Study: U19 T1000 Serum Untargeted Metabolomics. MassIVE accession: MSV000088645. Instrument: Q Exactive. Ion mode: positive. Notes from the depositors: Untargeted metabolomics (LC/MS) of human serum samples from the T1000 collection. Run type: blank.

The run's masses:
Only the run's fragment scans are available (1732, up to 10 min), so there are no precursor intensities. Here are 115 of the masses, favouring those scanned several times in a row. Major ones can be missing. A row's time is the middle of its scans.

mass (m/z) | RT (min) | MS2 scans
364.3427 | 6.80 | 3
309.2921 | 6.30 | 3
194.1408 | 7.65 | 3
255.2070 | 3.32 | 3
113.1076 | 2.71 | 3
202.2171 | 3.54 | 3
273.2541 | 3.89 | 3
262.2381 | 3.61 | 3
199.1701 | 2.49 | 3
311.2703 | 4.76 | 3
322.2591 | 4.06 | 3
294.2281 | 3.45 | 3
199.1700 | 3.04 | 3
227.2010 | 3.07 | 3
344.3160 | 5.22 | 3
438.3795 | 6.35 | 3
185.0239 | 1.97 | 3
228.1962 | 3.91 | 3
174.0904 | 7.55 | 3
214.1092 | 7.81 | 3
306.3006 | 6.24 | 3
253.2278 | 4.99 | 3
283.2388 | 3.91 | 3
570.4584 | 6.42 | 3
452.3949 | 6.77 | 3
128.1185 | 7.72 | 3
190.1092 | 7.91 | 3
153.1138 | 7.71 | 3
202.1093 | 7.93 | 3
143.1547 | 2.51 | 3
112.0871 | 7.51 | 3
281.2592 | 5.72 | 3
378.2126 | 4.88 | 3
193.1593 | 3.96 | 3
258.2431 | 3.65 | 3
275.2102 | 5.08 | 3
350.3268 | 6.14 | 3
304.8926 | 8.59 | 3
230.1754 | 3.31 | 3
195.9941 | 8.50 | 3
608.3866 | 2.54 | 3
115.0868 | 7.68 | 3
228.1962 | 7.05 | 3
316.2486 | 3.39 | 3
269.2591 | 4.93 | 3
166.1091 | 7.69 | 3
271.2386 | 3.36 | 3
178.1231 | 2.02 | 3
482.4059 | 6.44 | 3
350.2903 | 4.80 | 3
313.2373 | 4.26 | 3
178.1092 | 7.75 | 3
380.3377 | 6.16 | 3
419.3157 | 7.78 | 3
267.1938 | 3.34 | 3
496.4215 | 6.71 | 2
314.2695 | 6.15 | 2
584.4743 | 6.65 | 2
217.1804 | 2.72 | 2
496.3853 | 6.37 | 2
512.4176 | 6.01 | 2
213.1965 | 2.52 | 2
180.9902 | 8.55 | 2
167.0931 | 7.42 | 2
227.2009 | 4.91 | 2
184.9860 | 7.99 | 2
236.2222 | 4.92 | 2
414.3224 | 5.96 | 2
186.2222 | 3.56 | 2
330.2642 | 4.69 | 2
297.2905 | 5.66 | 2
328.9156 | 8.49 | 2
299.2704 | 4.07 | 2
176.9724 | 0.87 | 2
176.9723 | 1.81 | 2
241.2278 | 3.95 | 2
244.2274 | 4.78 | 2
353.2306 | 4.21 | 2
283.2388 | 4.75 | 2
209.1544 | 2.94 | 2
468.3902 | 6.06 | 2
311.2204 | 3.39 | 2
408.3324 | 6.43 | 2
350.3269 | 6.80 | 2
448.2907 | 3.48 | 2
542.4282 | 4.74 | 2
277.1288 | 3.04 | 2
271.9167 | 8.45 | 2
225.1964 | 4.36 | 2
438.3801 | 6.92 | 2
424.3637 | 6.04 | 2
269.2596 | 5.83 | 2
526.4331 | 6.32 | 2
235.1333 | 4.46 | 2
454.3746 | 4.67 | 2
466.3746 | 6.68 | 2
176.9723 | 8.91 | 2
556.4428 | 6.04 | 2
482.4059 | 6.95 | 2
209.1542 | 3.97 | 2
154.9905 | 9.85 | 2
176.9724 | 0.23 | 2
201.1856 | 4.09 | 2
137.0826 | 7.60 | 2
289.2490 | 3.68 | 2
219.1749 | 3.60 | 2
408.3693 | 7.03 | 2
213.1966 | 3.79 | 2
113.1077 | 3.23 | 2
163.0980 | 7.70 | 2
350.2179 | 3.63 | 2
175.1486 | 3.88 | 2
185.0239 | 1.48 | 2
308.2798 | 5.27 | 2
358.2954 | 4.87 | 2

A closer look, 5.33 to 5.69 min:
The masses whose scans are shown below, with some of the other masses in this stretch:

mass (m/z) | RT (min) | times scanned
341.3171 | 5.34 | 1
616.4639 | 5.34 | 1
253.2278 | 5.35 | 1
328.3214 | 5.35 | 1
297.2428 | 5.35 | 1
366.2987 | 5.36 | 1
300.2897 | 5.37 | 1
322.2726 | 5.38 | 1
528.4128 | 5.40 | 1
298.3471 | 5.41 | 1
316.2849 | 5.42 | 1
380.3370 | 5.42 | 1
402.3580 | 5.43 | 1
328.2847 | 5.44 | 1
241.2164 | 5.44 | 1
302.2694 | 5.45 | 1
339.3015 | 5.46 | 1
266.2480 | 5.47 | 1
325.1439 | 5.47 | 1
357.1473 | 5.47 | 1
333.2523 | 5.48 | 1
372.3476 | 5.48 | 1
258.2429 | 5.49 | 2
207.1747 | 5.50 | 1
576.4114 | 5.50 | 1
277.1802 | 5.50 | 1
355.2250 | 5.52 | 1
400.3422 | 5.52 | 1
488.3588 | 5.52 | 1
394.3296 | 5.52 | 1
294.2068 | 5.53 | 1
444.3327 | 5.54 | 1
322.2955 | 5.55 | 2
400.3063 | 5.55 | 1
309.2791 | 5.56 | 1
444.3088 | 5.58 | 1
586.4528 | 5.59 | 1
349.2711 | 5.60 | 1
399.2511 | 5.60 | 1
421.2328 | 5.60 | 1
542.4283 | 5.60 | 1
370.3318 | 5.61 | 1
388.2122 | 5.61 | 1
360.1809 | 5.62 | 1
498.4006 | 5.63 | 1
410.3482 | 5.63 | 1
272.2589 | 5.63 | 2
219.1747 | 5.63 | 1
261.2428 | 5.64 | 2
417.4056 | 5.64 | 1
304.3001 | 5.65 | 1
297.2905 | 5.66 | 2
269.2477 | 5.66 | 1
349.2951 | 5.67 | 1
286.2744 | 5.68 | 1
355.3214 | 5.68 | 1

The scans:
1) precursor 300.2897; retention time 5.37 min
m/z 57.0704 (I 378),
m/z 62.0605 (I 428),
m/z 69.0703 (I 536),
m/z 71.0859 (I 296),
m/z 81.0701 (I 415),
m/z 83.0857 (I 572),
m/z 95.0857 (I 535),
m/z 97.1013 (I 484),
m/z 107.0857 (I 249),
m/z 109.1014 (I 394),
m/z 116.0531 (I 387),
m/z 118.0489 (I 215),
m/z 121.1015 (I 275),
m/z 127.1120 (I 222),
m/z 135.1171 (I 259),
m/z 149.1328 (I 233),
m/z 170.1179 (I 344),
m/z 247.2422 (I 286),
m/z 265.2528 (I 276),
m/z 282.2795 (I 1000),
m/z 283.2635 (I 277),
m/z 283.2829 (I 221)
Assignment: [M+H]+ of NAE 16:0, C18H37NO2 (rule-based lipid annotation).
Assigned peaks:
57.0704 C4H9+
62.0605 C2H8NO+
69.0703 C5H9+
71.0859 C5H11+
81.0701 C6H9+
83.0857 C6H11+
95.0857 C7H11+
97.1013 C7H13+
107.0857 C8H11+
109.1014 C8H13+
127.1120 C8H15O+
135.1171 C10H15+
149.1328 C11H17+
247.2422 C18H31+ loss of 2 H2O + NH3
265.2528 C18H33O+ loss of H2O + NH3
282.2795 C18H36NO+ loss of H2O
283.2635 C18H35O2+ loss of NH3

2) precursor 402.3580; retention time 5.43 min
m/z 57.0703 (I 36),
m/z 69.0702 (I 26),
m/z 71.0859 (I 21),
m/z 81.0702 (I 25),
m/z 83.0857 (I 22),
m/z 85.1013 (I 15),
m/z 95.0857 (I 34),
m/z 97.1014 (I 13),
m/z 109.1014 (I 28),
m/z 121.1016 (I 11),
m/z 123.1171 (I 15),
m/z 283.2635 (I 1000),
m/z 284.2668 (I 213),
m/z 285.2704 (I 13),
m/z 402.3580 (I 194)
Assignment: The ion is C23H48NO4+. Confidence 0.97.
Assigned peaks:
283.2635 C18H35O2+
402.3580 C23H48NO4+ precursor

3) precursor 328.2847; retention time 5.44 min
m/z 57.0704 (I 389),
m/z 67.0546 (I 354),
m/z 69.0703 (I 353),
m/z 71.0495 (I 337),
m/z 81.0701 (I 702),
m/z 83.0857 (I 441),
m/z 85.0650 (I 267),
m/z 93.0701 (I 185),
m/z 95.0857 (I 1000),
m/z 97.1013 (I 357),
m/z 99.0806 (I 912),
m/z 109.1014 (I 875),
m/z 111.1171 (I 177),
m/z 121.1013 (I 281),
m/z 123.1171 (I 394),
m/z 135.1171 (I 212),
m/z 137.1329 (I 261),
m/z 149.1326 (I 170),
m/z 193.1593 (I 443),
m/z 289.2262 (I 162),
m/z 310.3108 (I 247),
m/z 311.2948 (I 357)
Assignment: The ion is C19H38NO3+. Confidence 1.00.
Assigned peaks:
57.0704 C4H9+
67.0546 C5H7+
69.0703 C5H9+
71.0495 C4H7O+
81.0701 C6H9+
83.0857 C6H11+
85.0650 C5H9O+
93.0701 C7H9+
95.0857 C7H11+
97.1013 C7H13+
99.0806 C6H11O+
109.1014 C8H13+
111.1171 C8H15+
135.1171 C10H15+
137.1329 C10H17+
149.1326 C11H17+

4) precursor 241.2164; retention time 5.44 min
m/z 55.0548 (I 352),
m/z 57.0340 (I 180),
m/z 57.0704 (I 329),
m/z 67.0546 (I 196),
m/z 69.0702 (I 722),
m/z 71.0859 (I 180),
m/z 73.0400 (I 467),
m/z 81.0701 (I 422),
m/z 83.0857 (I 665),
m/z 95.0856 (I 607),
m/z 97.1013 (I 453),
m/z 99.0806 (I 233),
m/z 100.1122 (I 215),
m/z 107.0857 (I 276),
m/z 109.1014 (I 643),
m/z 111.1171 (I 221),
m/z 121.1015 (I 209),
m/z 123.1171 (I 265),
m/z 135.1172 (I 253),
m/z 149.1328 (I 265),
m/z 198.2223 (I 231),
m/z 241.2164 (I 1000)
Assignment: The ion is C15H29O2+. Confidence 0.99.
Assigned peaks:
55.0548 C4H7+
57.0340 C3H5O+
57.0704 C4H9+
67.0546 C5H7+
69.0702 C5H9+
71.0859 C5H11+
81.0701 C6H9+
83.0857 C6H11+
95.0856 C7H11+
97.1013 C7H13+
99.0806 C6H11O+
107.0857 C8H11+
109.1014 C8H13+
111.1171 C8H15+
241.2164 C15H29O2+ precursor

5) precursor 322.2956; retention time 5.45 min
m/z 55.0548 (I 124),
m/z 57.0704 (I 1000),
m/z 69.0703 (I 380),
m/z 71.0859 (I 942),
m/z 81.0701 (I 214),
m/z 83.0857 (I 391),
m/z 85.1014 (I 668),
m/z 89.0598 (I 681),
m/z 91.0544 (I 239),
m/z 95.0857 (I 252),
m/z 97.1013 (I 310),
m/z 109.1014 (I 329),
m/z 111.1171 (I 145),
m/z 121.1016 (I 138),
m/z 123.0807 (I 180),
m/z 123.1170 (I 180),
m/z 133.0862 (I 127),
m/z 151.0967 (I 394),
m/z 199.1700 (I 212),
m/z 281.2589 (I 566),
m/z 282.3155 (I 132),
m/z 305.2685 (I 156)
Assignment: Best ion formula, uncertain: C17H40NO4+. Confidence 0.62.
Assigned peaks:
55.0548 C4H7+
57.0704 C4H9+
69.0703 C5H9+
71.0859 C5H11+
81.0701 C6H9+
83.0857 C6H11+
85.1014 C6H13+
91.0544 C7H7+
95.0857 C7H11+
97.1013 C7H13+
109.1014 C8H13+
111.1171 C8H15+
123.0807 C8H11O+
151.0967 C6H15O4+
305.2685 C17H37O4+ loss of NH3

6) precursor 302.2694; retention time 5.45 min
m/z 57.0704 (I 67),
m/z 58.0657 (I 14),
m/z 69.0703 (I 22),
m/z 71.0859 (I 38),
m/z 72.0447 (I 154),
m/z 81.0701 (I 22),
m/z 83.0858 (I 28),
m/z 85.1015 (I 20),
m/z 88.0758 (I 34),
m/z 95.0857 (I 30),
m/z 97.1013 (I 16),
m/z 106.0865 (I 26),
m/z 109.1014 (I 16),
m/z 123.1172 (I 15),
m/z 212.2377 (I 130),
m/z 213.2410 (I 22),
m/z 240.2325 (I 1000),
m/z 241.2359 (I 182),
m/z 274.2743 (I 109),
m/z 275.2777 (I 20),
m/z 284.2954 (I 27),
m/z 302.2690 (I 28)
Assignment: Ion C17H36NO3+, likely [M+H]+ of C17H35NO3; structure open. Confidence 0.90.
Assigned peaks:
57.0704 C4H9+
72.0447 C3H6NO+
212.2377 C14H30N+ loss of C3H6O3
240.2325 C15H30NO+ loss of C2H6O2
274.2743 C16H36NO2+ loss of CO
302.2690 C17H36NO3+ precursor

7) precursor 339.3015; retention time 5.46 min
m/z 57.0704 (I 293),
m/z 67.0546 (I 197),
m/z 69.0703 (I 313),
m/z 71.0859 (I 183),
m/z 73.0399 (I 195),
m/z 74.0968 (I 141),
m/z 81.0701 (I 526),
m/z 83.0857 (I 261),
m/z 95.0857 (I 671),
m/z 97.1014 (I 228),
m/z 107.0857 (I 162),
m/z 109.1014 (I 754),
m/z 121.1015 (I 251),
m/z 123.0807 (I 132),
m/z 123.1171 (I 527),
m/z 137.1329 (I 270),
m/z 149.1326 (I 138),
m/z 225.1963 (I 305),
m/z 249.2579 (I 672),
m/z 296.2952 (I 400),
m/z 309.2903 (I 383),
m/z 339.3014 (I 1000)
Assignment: Best ion formula, uncertain: C20H39N2O2+. Another ion of the same compound would help confirm this. Confidence 0.57.
Assigned peaks:
57.0704 C4H9+
67.0546 C5H7+
69.0703 C5H9+
71.0859 C5H11+
73.0399 C2H5N2O+
74.0968 C4H12N+
81.0701 C6H9+
83.0857 C6H11+
95.0857 C7H11+
97.1014 C7H13+
107.0857 C8H11+
109.1014 C8H13+
123.0807 C8H11O+
137.1329 C10H17+
149.1326 C11H17+
225.1963 C13H25N2O+
249.2579 C18H33+ loss of C2H6N2O2
296.2952 C19H38NO+ loss of HNCO
309.2903 C19H37N2O+ loss of CH2O
339.3014 C20H39N2O2+ precursor

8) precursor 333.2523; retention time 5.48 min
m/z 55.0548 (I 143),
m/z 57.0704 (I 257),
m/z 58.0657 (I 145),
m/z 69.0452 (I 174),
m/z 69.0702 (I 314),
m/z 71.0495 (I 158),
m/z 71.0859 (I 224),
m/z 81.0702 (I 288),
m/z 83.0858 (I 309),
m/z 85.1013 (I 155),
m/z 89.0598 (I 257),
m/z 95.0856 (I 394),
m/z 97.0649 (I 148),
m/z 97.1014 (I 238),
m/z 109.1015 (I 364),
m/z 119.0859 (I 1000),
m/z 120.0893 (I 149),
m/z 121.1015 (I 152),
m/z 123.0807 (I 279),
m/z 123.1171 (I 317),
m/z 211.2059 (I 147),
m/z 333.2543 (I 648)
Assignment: Low-mass fragments fit 123.0807 C8H11O+, 119.0859 C9H11+, 109.1015 C8H13+, 97.1014 C7H13+, 97.0649 C6H9O+, 95.0856 C7H11+, 89.0598 C4H9O2+, 85.1013 C6H13+, 83.0858 C6H11+, 81.0702 C6H9+, 71.0859 C5H11+, 71.0495 C4H7O+, 69.0702 C5H9+, 69.0452 C3H5N2+, 58.0657 C3H8N+, 57.0704 C4H9+, 55.0548 C4H7+.

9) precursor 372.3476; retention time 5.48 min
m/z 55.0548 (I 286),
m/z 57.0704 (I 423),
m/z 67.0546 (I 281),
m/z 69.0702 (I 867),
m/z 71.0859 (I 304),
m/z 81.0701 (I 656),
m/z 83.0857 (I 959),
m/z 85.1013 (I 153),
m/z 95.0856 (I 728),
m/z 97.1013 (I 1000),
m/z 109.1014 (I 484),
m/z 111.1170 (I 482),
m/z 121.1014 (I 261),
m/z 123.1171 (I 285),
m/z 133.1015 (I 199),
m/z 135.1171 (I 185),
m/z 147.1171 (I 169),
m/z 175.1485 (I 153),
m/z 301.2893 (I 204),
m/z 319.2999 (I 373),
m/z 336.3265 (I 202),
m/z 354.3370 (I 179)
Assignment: Level 3: related to FA 22:1 amide, with +H2O2 (+34.0055 Da). That gives C22H45NO3 ([M+H]+). Treat the relationship as a lead only.
Assigned peaks:
55.0548 C4H7+
57.0704 C4H9+
67.0546 C5H7+
69.0702 C5H9+
71.0859 C5H11+
81.0701 C6H9+
83.0857 C6H11+
85.1013 C6H13+
95.0856 C7H11+
97.1013 C7H13+
109.1014 C8H13+
111.1170 C8H15+
135.1171 C10H15+

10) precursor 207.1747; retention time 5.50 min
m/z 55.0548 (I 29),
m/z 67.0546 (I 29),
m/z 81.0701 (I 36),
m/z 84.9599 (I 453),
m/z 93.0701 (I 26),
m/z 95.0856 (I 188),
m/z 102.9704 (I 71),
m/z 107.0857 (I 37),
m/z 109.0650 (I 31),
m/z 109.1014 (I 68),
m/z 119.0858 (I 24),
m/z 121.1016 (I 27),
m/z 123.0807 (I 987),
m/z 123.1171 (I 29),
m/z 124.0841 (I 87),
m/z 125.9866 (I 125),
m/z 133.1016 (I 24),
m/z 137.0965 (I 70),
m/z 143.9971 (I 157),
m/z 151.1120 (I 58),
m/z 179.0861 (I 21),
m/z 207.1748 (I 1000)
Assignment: The ion is C14H23O+. Confidence 0.94.
Assigned peaks:
95.0856 C7H11+
109.1014 C8H13+ loss of C6H10O
123.0807 C8H11O+ loss of C6H12
137.0965 C9H13O+ loss of C5H10
151.1120 C10H15O+ loss of C4H8
207.1748 C14H23O+ precursor

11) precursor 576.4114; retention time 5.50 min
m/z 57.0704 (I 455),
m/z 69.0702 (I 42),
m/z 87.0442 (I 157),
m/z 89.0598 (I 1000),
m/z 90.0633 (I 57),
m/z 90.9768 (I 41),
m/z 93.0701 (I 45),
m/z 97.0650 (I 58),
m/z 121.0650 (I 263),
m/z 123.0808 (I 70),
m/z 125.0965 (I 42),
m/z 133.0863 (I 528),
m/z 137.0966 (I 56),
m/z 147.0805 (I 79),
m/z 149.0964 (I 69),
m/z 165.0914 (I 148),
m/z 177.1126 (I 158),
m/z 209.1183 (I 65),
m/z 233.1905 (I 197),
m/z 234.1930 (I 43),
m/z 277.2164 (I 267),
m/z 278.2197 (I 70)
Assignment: Likely Anapoe-X-114, CC(C)(C)CC(C)(C)c1ccc(OCCOCCOCCOCCOCCOCCOCCOCCO)cc1 (C30H54O9, [M+NH4]+). Confidence 0.71.
Candidates for C30H54O9 [M+NH4]+, with the chance of each:
Anapoe-X-114, CC(C)(C)CC(C)(C)c1ccc(OCCOCCOCCOCCOCCOCCOCCOCCO)cc1 71%
something else 29%
Assigned peaks:
57.0704 C4H9+ (piece *C(C)(C)C)
69.0702 C5H9+
87.0442 C4H7O2+
89.0598 C4H9O2+ (piece *CCOCCO)
93.0701 C7H9+
97.0650 C6H9O+
121.0650 C8H9O+
123.0808 C8H11O+
125.0965 C8H13O+
133.0863 C6H13O3+ (piece *CCOCCOCCO)
137.0966 C9H13O+
147.0805 C10H11O+
149.0964 C10H13O+
165.0914 C10H13O2+
177.1126 C8H17O4+ (piece *CCOCCOCCOCCO)
209.1183 C12H17O3+
233.1905 C16H25O+ (piece *CCOc1ccc(C(C)(C)CC(C)(C)C)cc1)
277.2164 C18H29O2+ (piece *CCOCCOc1ccc(C(C)(C)CC(C)(C)C)cc1)

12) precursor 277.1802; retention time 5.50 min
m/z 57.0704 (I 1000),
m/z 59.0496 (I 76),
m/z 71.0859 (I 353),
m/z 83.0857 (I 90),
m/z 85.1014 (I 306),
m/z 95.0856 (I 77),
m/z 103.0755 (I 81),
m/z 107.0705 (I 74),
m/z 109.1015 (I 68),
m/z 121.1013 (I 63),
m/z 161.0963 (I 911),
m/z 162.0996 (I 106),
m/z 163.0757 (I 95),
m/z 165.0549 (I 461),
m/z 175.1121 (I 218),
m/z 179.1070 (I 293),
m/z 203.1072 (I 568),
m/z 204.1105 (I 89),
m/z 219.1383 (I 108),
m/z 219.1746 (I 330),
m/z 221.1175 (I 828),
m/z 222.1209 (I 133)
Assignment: The ion is C17H25O3+. Confidence 1.00.
Assigned peaks:
57.0704 C4H9+
59.0496 C3H7O+
71.0859 C5H11+
83.0857 C6H11+
85.1014 C6H13+
95.0856 C7H11+
103.0755 C5H11O2+
107.0705 C4H11O3+
109.1015 C8H13+
161.0963 C11H13O+
163.0757 C10H11O2+
165.0549 C9H9O3+
175.1121 C12H15O+
179.1070 C11H15O2+ loss of C6H10O
203.1072 C13H15O2+ loss of C4H10O
219.1383 C14H19O2+ loss of C3H6O
219.1746 C15H23O+ loss of C2H2O2
221.1175 C13H17O3+ loss of C4H8

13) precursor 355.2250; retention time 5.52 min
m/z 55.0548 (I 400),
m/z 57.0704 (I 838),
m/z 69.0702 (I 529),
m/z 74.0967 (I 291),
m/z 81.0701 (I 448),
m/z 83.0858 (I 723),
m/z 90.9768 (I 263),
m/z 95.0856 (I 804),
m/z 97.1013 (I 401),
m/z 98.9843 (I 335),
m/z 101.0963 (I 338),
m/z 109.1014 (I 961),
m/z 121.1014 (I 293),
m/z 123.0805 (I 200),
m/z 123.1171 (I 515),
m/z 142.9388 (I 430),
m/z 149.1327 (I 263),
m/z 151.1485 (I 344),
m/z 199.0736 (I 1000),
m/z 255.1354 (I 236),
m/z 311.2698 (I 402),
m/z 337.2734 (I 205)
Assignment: Best ion formula, uncertain: C16H36O6P+. Confidence 0.67.
Candidates for C16H35O6P [M+H]+, with the chance of each:
CCCCOCCOP(=O)(OCCCC)OCCOCCCC (in silico) 21%
something else 79%
Assigned peaks:
55.0548 C4H7+
57.0704 C4H9+
69.0702 C5H9+
81.0701 C6H9+
83.0858 C6H11+
95.0856 C7H11+
97.1013 C7H13+
98.9843 H4O4P+
101.0963 C6H13O+
109.1014 C8H13+
123.0805 C8H11O+
149.1327 C11H17+
151.1485 C11H19+
199.0736 C6H16O5P+
255.1354 C10H24O5P+

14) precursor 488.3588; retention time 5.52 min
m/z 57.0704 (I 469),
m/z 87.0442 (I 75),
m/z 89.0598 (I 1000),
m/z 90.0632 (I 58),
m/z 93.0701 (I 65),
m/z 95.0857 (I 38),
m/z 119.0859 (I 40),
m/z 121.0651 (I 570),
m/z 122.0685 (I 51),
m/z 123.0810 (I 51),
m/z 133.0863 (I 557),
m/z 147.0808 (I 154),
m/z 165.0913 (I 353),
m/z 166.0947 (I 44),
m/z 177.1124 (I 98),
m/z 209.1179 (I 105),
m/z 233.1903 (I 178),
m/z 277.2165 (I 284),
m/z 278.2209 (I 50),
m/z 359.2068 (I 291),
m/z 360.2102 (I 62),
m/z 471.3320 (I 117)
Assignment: The ion is C26H50NO7+. Confidence 1.00. Class: Benzene and substituted derivatives.
Assigned peaks:
57.0704 C4H9+
87.0442 C4H7O2+
93.0701 C7H9+
119.0859 C9H11+
121.0651 C8H9O+
123.0810 C8H11O+
147.0808 C10H11O+
165.0913 C10H13O2+
209.1179 C12H17O3+
233.1903 C16H25O+
359.2068 C18H31O7+
471.3320 C26H47O7+ loss of NH3

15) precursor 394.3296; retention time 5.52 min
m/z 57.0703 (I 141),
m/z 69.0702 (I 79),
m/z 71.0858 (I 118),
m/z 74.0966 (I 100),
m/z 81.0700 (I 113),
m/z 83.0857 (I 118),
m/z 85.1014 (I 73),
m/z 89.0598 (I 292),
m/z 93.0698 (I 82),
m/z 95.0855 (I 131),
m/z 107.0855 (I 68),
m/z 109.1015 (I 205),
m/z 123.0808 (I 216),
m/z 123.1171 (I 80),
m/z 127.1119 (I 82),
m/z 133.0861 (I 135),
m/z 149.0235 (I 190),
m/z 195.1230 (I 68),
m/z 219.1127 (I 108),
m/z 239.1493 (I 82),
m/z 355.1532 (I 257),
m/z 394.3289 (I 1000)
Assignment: Comes out with scan 9, and the two masses fit one molecule, C22H45NO3, as [M+H]+ there and [M+Na]+ here. So this ion is probably C22H45NNaO3+.
Assigned peaks:
57.0703 C4H9+
69.0702 C5H9+
71.0858 C5H11+
74.0966 C4H12N+
81.0700 C6H9+
83.0857 C6H11+
85.1014 C6H13+
93.0698 C7H9+
95.0855 C7H11+
107.0855 C8H11+
109.1015 C8H13+
123.0808 C8H11O+
127.1119 C8H15O+
394.3289 C22H45NNaO3+ precursor

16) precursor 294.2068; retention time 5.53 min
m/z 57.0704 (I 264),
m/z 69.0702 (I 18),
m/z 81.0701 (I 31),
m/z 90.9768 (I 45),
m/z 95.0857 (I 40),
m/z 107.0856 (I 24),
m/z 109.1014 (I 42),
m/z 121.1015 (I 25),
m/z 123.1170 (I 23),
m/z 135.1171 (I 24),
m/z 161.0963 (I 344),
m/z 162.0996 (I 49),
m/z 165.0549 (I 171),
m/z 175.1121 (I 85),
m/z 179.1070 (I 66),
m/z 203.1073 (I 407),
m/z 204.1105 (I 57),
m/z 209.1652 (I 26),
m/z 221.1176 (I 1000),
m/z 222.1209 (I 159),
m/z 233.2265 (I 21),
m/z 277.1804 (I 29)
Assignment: The ion is C17H28NO3+. Confidence 1.00.
Assigned peaks:
57.0704 C4H9+
109.1014 C8H13+
161.0963 C11H13O+
165.0549 C9H9O3+
175.1121 C12H15O+
179.1070 C11H15O2+
221.1176 C13H17O3+ loss of C4H11N

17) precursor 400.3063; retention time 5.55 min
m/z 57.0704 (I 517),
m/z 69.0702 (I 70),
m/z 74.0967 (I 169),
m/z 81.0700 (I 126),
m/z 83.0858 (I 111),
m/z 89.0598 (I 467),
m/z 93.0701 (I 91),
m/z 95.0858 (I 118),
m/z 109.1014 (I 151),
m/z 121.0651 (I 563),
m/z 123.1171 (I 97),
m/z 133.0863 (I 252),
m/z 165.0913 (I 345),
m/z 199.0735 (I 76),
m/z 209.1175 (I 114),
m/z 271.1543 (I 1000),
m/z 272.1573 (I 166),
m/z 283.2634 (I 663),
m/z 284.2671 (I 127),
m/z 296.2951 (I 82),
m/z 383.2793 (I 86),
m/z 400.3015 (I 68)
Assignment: The ion is C22H42NO5+. Confidence 1.00.
Assigned peaks:
57.0704 C4H9+
69.0702 C5H9+
81.0700 C6H9+
83.0858 C6H11+
93.0701 C7H9+
95.0858 C7H11+
109.1014 C8H13+
121.0651 C8H9O+
165.0913 C10H13O2+
209.1175 C12H17O3+
271.1543 C14H23O5+
283.2634 C18H35O2+
296.2951 C19H38NO+
383.2793 C22H39O5+ loss of NH3

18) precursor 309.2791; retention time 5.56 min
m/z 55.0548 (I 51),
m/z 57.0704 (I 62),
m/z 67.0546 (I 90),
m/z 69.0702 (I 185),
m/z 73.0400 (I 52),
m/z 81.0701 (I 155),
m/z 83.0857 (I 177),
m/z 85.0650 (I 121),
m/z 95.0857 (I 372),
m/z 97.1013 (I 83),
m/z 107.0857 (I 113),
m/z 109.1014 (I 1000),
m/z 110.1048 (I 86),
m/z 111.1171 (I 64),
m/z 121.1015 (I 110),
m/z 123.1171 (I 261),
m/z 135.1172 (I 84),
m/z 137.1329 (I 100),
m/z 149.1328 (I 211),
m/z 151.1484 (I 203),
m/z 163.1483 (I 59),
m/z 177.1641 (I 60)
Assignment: The ion is C20H37O2+. Confidence 1.00.
Assigned peaks:
55.0548 C4H7+
57.0704 C4H9+
67.0546 C5H7+
69.0702 C5H9+
81.0701 C6H9+
83.0857 C6H11+
85.0650 C5H9O+
95.0857 C7H11+
97.1013 C7H13+
107.0857 C8H11+
109.1014 C8H13+
111.1171 C8H15+
135.1172 C10H15+
137.1329 C10H17+
149.1328 C11H17+
151.1484 C11H19+
163.1483 C12H19+
177.1641 C13H21+

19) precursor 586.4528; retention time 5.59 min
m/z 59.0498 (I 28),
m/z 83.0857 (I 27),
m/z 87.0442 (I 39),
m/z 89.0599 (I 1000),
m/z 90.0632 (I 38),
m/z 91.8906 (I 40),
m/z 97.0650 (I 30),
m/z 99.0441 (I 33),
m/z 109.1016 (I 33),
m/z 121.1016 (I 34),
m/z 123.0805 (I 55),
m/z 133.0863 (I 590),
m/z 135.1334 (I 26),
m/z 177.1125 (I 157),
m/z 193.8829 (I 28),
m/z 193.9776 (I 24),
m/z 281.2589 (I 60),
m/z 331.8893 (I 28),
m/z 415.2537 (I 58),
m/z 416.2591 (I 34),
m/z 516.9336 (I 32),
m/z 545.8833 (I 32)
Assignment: Ion C29H64NO10+, likely [M+NH4]+ of C29H60O10; structure open. Confidence 0.93.
Candidates for C29H60O10 [M+NH4]+, with the chance of each:
CCCCCCCCCCCOCCOCCOCCOCCOCCOCCOCCOCCOCCO 17%
CCCCCCCCCC(C)OCCOCCOCCOCCOCCOCCOCCOCCOCCO (in silico) 5%
something else 78%
Assigned peaks:
89.0599 C4H9O2+
123.0805 C8H11O+
133.0863 C6H13O3+
177.1125 C8H17O4+
415.2537 C18H39O10+

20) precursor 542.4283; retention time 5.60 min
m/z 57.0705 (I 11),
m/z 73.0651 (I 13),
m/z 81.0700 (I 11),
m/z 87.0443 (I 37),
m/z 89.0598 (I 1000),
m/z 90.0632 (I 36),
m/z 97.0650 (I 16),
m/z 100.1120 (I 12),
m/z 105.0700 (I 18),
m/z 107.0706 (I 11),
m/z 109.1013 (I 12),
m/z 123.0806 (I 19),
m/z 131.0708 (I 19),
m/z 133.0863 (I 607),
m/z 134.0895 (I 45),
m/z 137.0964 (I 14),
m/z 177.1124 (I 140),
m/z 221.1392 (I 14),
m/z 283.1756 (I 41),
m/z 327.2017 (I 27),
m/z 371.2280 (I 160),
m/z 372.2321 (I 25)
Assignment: Ion C27H60NO9+, likely [M+NH4]+ of C27H56O9; structure open. Confidence 0.99.
Candidates for C27H56O9 [M+NH4]+, with the chance of each:
CCCCCCCCCCCOCCOCCOCCOCCOCCOCCOCCOCCO 18%
CCCCCCCCCC(C)OCCOCCOCCOCCOCCOCCOCCOCCO (in silico) 10%
CCCCCCCCC(CC)OCCOCCOCCOCCOCCOCCOCCOCCO (in silico) 4%
something else 68%
Assigned peaks:
89.0598 C4H9O2+
133.0863 C6H13O3+
177.1124 C8H17O4+
283.1756 C12H27O7+
371.2280 C16H35O9+

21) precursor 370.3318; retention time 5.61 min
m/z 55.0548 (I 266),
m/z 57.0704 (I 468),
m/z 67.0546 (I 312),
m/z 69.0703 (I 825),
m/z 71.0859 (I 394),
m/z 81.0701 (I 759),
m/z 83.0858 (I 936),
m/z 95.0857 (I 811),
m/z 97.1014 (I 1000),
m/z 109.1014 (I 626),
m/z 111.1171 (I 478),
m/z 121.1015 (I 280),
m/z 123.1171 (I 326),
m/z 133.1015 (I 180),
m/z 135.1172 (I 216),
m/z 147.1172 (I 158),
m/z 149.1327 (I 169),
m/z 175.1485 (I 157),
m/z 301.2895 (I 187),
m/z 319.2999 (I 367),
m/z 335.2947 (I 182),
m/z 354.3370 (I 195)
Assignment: The ion is C22H44NO3+. Confidence 0.97.
Assigned peaks:
55.0548 C4H7+
57.0704 C4H9+
67.0546 C5H7+
69.0703 C5H9+
71.0859 C5H11+
81.0701 C6H9+
83.0858 C6H11+
95.0857 C7H11+
97.1014 C7H13+
109.1014 C8H13+
111.1171 C8H15+
133.1015 C10H13+
135.1172 C10H15+
147.1172 C11H15+
149.1327 C11H17+
175.1485 C13H19+
335.2947 C22H39O2+ loss of H2O + NH3

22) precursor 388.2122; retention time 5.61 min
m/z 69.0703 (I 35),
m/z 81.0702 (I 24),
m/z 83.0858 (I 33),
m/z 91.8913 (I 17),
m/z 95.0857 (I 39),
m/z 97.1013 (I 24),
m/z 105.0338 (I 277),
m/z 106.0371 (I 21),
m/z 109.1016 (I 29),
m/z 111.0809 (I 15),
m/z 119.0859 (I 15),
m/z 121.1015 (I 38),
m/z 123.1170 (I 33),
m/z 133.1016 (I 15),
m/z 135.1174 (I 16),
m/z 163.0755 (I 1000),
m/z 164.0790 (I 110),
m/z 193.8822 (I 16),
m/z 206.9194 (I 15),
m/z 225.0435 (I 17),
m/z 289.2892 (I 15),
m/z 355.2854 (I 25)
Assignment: The ion is C22H30NO5+. Confidence 0.98.
Assigned peaks:
105.0338 C7H5O+
163.0755 C10H11O2+

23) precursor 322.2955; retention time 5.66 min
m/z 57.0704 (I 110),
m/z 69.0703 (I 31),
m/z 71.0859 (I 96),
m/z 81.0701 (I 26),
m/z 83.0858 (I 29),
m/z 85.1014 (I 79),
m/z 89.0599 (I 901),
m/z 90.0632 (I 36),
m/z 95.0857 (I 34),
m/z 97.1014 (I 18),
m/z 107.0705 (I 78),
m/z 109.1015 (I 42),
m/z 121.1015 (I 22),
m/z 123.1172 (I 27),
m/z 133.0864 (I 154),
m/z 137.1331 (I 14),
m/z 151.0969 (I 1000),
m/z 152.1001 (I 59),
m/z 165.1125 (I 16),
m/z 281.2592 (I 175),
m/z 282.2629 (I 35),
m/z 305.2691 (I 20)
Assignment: [M+NH4]+ of C17H36O4; probably 2-[2-(2-undecoxyethoxy)ethoxy]ethanol, CCCCCCCCCCCOCCOCCOCCO or a near isomer. Confidence 0.71.
Assigned peaks:
57.0704 C4H9+
71.0859 C5H11+
85.1014 C6H13+
107.0705 C4H11O3+
109.1015 C8H13+
151.0969 C6H15O4+

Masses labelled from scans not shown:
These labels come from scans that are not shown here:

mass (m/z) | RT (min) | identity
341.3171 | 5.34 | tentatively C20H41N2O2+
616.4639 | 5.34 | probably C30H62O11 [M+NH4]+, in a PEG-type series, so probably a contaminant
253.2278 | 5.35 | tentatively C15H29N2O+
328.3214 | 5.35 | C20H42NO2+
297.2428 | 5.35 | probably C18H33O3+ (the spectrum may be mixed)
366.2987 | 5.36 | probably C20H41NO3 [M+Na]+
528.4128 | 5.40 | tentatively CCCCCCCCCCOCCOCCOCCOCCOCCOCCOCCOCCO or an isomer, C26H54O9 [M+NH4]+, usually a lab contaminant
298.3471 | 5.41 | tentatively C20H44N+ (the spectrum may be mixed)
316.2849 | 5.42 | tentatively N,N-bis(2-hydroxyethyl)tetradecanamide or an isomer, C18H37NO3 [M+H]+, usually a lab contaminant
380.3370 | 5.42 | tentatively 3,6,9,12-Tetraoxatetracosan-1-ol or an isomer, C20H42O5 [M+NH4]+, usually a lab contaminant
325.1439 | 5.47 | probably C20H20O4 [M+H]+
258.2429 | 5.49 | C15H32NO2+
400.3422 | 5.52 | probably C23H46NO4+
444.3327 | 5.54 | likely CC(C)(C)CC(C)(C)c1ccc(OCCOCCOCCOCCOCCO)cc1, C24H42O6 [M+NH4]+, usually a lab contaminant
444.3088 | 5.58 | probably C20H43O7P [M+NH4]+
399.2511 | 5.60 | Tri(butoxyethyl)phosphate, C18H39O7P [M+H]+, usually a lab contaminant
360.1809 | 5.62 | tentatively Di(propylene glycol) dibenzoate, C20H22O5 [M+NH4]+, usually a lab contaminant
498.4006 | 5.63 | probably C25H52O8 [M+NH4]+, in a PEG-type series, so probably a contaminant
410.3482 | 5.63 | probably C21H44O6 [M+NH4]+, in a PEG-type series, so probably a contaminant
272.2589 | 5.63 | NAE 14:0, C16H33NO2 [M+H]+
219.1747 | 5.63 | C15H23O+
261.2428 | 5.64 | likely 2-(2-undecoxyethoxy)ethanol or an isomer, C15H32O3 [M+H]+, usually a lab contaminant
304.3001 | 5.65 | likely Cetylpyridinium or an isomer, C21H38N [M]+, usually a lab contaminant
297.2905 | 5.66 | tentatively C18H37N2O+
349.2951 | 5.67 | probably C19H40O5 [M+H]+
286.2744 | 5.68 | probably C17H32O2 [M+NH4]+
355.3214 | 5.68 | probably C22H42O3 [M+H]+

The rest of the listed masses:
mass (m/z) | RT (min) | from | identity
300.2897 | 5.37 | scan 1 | NAE 16:0, C18H37NO2 [M+H]+
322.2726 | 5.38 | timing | probably [M+Na]+ of the molecule that gives 300.2897 (NAE 16:0)
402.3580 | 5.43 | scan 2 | C23H48NO4+
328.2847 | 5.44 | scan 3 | C19H38NO3+
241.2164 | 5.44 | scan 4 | C15H29O2+
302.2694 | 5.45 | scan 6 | probably C17H35NO3 [M+H]+
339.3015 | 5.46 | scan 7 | tentatively C20H39N2O2+
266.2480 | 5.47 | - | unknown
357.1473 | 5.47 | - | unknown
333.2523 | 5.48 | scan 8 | unknown
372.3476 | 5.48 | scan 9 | probably C22H45NO3 [M+H]+
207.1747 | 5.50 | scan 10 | C14H23O+
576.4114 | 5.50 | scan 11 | likely Anapoe-X-114, C30H54O9 [M+NH4]+, usually a lab contaminant
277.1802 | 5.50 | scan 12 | C17H25O3+
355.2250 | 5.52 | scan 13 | tentatively C16H36O6P+
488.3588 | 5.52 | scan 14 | C26H50NO7+
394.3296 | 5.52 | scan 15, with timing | probably [M+Na]+ of the molecule that gives 372.3476 (C22H45NO3)
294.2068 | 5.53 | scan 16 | C17H28NO3+
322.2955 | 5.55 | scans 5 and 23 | likely 2-[2-(2-undecoxyethoxy)ethoxy]ethanol or an isomer, C17H36O4 [M+NH4]+, usually a lab contaminant
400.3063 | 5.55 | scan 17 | C22H42NO5+
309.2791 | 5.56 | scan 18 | C20H37O2+
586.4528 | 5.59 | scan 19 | probably C29H60O10 [M+NH4]+, in a PEG-type series, so probably a contaminant
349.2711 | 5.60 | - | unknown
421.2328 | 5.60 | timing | probably [M+Na]+ of the molecule that gives 399.2511 (Tri(butoxyethyl)phosphate), usually a lab contaminant
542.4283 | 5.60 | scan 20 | probably C27H56O9 [M+NH4]+, in a PEG-type series, so probably a contaminant
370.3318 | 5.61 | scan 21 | C22H44NO3+
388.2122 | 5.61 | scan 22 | C22H30NO5+
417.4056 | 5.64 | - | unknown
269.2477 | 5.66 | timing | probably [M+H]+ of the molecule that gives 286.2744 (C17H32O2)

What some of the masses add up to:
- At 5.37 min, 2 masses probably come from one molecule, NAE 16:0 (C18H37NO2): 300.2897 [M+H]+ and 322.2726 [M+Na]+.
- At 5.48 min, 2 masses probably come from one molecule, C22H45NO3: 372.3476 [M+H]+ and 394.3296 [M+Na]+.
- At 5.60 min, 2 masses probably come from one molecule, Tri(butoxyethyl)phosphate (C18H39O7P), usually a lab contaminant: 399.2511 [M+H]+ and 421.2328 [M+Na]+.
- At 5.68 min, 2 masses probably come from one molecule, C17H32O2: 286.2744 [M+NH4]+ and 269.2477 [M+H]+.